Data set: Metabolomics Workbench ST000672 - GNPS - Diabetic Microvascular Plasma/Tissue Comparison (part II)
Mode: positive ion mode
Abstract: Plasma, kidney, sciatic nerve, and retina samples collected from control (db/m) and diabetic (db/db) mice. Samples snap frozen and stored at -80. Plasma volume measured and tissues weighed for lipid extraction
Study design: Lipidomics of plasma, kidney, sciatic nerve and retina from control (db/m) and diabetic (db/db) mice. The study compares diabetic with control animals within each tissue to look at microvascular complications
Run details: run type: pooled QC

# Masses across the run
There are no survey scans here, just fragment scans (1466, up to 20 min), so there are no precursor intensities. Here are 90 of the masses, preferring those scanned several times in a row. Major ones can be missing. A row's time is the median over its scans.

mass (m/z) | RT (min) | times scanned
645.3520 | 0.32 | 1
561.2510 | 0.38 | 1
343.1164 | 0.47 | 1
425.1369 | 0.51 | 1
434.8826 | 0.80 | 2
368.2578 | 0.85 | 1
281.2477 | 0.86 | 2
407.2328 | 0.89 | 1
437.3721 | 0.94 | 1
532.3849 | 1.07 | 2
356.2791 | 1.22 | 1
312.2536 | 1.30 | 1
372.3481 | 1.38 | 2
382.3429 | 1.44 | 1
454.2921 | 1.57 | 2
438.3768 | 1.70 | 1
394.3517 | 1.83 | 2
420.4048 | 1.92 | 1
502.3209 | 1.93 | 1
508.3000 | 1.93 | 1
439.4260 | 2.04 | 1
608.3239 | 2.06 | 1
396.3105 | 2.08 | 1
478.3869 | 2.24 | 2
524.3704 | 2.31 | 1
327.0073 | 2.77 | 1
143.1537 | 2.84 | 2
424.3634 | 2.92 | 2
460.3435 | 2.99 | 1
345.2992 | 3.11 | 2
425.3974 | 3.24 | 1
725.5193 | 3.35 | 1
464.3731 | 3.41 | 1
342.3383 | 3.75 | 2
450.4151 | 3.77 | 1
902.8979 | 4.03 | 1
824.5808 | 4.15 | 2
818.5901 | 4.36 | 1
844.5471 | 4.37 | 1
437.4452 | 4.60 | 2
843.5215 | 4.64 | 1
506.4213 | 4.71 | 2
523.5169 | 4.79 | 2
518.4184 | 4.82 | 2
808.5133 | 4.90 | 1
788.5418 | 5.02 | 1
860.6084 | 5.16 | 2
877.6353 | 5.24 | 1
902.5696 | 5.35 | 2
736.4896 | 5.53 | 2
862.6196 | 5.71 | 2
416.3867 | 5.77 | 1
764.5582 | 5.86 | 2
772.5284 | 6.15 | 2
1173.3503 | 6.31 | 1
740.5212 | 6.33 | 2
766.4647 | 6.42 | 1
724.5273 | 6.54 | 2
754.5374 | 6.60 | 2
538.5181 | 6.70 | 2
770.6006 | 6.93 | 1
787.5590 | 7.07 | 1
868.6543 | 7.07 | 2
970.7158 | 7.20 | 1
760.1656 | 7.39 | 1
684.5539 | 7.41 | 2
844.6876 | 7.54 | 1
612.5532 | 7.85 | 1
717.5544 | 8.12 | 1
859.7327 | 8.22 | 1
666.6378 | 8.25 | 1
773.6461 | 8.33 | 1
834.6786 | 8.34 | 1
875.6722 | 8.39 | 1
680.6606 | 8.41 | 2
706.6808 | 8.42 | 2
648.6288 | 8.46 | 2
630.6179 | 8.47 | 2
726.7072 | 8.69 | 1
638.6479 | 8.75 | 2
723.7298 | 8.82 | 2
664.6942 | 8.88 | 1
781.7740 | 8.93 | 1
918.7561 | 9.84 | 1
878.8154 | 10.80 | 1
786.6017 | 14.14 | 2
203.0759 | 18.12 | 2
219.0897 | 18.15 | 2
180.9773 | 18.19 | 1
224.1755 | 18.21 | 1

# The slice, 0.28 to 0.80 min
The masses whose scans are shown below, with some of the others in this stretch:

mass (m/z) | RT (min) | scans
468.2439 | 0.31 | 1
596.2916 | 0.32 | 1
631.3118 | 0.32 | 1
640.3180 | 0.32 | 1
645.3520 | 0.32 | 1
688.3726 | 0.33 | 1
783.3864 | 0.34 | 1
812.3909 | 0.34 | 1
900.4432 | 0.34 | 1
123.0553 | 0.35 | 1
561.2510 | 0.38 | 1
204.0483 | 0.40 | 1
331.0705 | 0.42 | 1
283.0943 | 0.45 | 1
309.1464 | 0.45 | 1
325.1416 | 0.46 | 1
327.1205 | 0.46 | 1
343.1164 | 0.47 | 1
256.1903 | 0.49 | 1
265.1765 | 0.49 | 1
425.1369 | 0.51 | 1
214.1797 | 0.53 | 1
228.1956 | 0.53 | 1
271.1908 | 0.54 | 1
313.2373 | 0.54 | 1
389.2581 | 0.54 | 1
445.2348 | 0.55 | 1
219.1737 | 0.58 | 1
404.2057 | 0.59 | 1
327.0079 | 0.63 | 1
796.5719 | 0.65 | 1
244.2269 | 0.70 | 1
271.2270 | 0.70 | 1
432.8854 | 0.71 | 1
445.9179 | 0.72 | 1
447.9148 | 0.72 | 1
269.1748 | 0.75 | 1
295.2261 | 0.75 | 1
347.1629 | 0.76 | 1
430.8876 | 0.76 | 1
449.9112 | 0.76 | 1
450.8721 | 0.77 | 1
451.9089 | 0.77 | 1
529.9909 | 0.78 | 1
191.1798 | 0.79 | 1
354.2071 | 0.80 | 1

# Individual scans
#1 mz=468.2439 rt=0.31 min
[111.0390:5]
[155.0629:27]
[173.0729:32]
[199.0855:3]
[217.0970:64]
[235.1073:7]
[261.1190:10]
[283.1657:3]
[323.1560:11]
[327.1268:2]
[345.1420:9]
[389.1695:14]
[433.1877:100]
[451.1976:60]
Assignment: Best ion formula, uncertain: C20H38NO11+. This scan alone may not settle the call. Some main peaks are unassigned, so the spectrum may be mixed.

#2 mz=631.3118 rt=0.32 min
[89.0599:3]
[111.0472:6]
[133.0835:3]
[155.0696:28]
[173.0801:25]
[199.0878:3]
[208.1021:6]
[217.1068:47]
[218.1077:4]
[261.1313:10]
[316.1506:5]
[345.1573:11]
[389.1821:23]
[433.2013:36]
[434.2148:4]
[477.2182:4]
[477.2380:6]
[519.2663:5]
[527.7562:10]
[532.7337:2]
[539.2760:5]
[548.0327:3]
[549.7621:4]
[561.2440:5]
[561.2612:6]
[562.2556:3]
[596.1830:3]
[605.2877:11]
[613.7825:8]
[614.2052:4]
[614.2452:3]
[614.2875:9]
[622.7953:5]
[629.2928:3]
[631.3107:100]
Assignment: Precursor loses NH3 to 614.2875. Fragments with one fitting formula: 89.0599 C4H9O2+. Tentative formulas, best first: C35H43N4O7+, score 0.14. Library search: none.

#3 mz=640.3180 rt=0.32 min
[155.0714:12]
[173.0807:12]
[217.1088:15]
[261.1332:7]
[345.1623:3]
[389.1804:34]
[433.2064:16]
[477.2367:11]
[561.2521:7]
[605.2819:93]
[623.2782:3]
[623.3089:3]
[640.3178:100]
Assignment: Precursor loses H2O + NH3 to 605.2819. Fragments with one fitting formula: 155.0714 C8H11O3+. Tentative formulas, best first: C28H50NO15+, score 0.42. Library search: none.

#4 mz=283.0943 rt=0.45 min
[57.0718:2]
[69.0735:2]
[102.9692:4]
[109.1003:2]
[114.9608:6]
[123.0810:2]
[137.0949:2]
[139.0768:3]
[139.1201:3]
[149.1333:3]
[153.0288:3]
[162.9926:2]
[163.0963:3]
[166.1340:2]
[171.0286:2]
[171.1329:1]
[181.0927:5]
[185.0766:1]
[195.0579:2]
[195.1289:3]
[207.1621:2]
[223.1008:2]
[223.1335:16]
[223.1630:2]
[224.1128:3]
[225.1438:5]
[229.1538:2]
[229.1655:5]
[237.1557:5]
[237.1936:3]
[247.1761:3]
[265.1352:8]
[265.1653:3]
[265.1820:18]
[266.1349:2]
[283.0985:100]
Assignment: Fragments with one fitting formula: 123.0810 C8H11O+. No confident formula. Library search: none.

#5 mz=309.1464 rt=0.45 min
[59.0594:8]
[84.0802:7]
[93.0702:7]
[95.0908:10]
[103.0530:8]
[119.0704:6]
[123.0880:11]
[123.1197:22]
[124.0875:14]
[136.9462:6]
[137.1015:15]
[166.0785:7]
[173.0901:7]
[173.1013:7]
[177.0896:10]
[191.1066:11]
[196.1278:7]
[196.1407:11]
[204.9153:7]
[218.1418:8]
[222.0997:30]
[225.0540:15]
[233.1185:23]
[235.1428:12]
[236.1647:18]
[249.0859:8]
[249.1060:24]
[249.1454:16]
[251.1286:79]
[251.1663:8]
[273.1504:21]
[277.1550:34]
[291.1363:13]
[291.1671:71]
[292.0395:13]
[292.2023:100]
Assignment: Precursor loses H2O to 291.1363. Fragments with one fitting formula: 119.0704 C5H11O3+, 93.0702 C7H9+, 84.0802 C5H10N+, 59.0594 C2H7N2+. No confident formula. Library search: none.

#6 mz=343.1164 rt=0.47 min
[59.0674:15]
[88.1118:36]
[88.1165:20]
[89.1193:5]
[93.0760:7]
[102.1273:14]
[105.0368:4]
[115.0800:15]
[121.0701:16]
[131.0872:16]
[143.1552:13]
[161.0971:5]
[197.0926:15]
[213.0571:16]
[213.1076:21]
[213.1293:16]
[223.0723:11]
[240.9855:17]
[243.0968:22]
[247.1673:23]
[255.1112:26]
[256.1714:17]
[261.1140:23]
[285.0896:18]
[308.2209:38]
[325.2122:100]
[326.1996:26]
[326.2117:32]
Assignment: Fragments with one fitting formula: 143.1552 C8H19N2+, 102.1273 C6H16N+, 88.1118 C5H14N+. No confident formula. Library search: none.

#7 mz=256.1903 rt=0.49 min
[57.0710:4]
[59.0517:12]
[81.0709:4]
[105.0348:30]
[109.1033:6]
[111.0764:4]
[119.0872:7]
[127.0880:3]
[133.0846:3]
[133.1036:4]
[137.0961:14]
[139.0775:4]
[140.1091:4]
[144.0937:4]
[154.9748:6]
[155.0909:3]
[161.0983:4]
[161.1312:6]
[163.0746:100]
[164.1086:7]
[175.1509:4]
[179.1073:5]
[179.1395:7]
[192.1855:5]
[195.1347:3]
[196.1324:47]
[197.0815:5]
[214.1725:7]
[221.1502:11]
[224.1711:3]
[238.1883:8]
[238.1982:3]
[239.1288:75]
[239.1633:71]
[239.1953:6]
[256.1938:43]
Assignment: Best ion formula, uncertain: C14H26NO3+.

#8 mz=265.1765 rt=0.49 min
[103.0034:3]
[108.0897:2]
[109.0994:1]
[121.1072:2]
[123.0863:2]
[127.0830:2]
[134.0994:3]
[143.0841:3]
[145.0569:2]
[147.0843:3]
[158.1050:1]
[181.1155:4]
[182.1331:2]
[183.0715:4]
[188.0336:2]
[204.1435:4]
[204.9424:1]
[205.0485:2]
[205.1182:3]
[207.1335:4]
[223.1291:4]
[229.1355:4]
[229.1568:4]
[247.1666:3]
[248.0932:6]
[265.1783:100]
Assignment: Precursor loses H2O to 247.1666, 2 H2O to 229.1568, C3H6 to 223.1291. No confident formula. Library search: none.

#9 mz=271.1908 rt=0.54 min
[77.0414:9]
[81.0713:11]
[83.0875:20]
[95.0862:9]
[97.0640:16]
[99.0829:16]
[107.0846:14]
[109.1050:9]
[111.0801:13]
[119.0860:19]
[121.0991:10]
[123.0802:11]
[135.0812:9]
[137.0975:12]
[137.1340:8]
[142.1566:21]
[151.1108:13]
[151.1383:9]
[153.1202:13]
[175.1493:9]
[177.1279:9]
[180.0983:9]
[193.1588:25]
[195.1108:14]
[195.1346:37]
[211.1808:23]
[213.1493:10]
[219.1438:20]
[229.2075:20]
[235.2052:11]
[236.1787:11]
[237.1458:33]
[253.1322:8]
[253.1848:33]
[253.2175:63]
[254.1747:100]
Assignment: Fragments with one fitting formula: 95.0862 C7H11+. No confident formula. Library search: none.

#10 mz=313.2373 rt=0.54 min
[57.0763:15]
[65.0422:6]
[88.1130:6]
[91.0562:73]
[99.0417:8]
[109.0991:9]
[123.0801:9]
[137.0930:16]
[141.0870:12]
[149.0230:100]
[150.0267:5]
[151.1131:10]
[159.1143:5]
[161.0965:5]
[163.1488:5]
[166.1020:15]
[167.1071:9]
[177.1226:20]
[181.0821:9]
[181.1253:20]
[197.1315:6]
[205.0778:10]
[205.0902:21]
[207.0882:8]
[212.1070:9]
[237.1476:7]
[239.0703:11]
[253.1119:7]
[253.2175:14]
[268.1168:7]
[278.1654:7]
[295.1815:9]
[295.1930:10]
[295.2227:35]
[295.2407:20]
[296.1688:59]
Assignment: Best ion formula, uncertain: C18H33O4+.

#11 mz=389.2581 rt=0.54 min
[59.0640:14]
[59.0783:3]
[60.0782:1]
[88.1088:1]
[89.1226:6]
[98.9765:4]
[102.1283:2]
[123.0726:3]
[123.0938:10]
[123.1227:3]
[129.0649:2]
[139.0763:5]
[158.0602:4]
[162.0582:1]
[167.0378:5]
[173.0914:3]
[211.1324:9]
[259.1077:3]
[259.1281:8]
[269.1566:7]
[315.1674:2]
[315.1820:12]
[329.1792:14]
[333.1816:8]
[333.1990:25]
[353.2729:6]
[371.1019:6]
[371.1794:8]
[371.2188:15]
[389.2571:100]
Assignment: Best ion formula, uncertain: C26H33N2O+.

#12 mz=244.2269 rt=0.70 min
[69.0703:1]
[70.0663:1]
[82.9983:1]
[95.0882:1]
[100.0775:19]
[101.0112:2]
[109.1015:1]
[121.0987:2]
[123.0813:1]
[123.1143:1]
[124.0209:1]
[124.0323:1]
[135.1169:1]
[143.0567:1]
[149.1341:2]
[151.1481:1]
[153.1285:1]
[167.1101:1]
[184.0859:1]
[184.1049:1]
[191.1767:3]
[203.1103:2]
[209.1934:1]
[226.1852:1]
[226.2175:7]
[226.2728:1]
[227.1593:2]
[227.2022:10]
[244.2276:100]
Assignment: Best ion formula, uncertain: C14H30NO2+. This ion alone may not settle the call.

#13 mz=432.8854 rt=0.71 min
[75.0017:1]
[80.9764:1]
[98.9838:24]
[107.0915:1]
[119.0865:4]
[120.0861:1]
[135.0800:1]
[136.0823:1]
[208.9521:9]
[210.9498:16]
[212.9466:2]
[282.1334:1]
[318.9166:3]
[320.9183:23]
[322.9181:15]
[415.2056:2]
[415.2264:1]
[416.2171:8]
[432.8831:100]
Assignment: Likely inorganic or metal-containing ion. Confidence 0.80.

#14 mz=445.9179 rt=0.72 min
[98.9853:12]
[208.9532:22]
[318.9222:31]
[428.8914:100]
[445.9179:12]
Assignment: [M+NH4]+ of C9H15Cl6O4P, probably Tris(1,3-dichloro-2-propyl) phosphate, O=P(OC(CCl)CCl)(OC(CCl)CCl)OC(CCl)CCl. Confidence 0.74. Likely class: Organic phosphoric acids and derivatives.
Annotated peaks:
  208.9532: C3H8Cl2O4P+
  428.8914: C9H16Cl6O4P+ (NH3 lost)
  445.9179: C9H19Cl6NO4P+ precursor
Possible structures for C9H15Cl6O4P [M+NH4]+ (probability):
  74% Tris(1,3-dichloro-2-propyl) phosphate, O=P(OC(CCl)CCl)(OC(CCl)CCl)OC(CCl)CCl
  7% tris(2,3-dichloropropyl) phosphate, O=P(OCC(Cl)CCl)(OCC(Cl)CCl)OCC(Cl)CCl
  19% other

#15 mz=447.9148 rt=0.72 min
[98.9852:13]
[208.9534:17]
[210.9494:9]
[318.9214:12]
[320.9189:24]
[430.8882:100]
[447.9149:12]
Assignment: Best ion formula, uncertain: C9H19Cl6NO4P+. What was isolated is the M+2 isotope of that ion.

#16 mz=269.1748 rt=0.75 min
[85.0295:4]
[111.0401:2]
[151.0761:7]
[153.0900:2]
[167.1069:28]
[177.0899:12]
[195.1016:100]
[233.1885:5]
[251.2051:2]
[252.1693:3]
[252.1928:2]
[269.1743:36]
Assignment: Best ion formula, uncertain: C15H25O4+. Confidence 0.53.
Annotated peaks:
  151.0761: C9H11O2+
  167.1069: C10H15O2+
  195.1016: C11H15O3+ (C4H10O lost)
  269.1743: C15H25O4+ precursor

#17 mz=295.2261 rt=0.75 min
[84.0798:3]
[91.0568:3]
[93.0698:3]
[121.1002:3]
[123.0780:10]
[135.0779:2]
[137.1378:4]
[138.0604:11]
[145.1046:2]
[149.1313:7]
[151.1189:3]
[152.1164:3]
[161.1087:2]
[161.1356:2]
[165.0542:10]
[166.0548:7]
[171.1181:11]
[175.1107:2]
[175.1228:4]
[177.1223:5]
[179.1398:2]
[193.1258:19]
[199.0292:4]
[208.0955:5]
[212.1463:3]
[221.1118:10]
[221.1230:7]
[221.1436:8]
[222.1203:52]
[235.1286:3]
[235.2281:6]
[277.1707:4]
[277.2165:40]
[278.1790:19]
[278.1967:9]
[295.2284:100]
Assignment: Best ion formula, uncertain: C18H31O3+.

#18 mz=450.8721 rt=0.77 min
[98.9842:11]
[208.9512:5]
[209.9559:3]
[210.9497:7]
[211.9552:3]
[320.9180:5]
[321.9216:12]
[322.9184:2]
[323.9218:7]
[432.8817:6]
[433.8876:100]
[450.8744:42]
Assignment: Appears at about the same time as scan 14, and the two masses fit one molecule, C9H15Cl6O4P, as [M+NH4]+ there and [M+Na]+ here. The ion is then C9H15Cl6NaO4P+.

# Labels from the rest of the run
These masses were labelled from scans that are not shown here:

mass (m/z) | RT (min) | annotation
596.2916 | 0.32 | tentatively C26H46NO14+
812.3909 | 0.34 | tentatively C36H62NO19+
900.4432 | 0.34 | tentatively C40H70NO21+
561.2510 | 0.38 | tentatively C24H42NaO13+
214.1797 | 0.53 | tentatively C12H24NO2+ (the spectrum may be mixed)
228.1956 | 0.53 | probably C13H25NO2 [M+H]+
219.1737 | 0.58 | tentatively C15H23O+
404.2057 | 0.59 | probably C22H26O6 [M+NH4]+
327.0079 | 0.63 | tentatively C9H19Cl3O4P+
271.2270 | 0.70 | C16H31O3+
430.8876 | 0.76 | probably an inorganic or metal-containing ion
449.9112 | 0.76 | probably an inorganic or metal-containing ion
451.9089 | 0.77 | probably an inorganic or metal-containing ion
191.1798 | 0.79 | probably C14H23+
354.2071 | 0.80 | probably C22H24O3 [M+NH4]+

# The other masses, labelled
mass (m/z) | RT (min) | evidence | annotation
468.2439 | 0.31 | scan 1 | tentatively C20H38NO11+ (the spectrum may be mixed)
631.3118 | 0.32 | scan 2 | unknown
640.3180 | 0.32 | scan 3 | unknown
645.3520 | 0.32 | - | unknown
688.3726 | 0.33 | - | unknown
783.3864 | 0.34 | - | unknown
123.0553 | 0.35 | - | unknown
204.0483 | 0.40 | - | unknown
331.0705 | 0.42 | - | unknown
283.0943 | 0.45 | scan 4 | unknown
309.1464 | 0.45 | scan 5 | unknown
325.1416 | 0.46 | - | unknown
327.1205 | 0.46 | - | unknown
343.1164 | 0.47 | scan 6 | unknown
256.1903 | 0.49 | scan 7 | tentatively C14H26NO3+
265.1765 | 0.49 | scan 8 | unknown
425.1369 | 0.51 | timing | probably [M+K]+ of the molecule that gives 404.2057 (C22H26O6)
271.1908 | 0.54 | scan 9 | unknown
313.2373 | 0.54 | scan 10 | tentatively C18H33O4+
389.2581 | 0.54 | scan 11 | tentatively C26H33N2O+
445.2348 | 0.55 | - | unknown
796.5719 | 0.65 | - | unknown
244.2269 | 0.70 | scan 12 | tentatively C14H30NO2+
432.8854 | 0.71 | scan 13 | probably an inorganic or metal-containing ion
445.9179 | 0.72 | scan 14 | likely Tris(1,3-dichloro-2-propyl) phosphate, C9H15Cl6O4P [M+NH4]+, usually a lab contaminant
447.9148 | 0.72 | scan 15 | perhaps an isotope peak of C9H19Cl6NO4P+
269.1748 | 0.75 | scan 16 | tentatively C15H25O4+
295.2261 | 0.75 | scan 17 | tentatively C18H31O3+
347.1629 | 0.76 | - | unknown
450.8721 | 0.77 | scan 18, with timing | probably [M+Na]+ of the molecule that gives 445.9179 (likely Tris(1,3-dichloro-2-propyl) phosphate), usually a lab contaminant
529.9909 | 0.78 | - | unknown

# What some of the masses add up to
- At 0.59 min, 2 masses probably come from one molecule, C22H26O6: 404.2057 [M+NH4]+ and 425.1369 [M+K]+.
- At 0.72 min, 2 masses probably come from one molecule, likely Tris(1,3-dichloro-2-propyl) phosphate (C9H15Cl6O4P), usually a lab contaminant: 445.9179 [M+NH4]+ and 450.8721 [M+Na]+.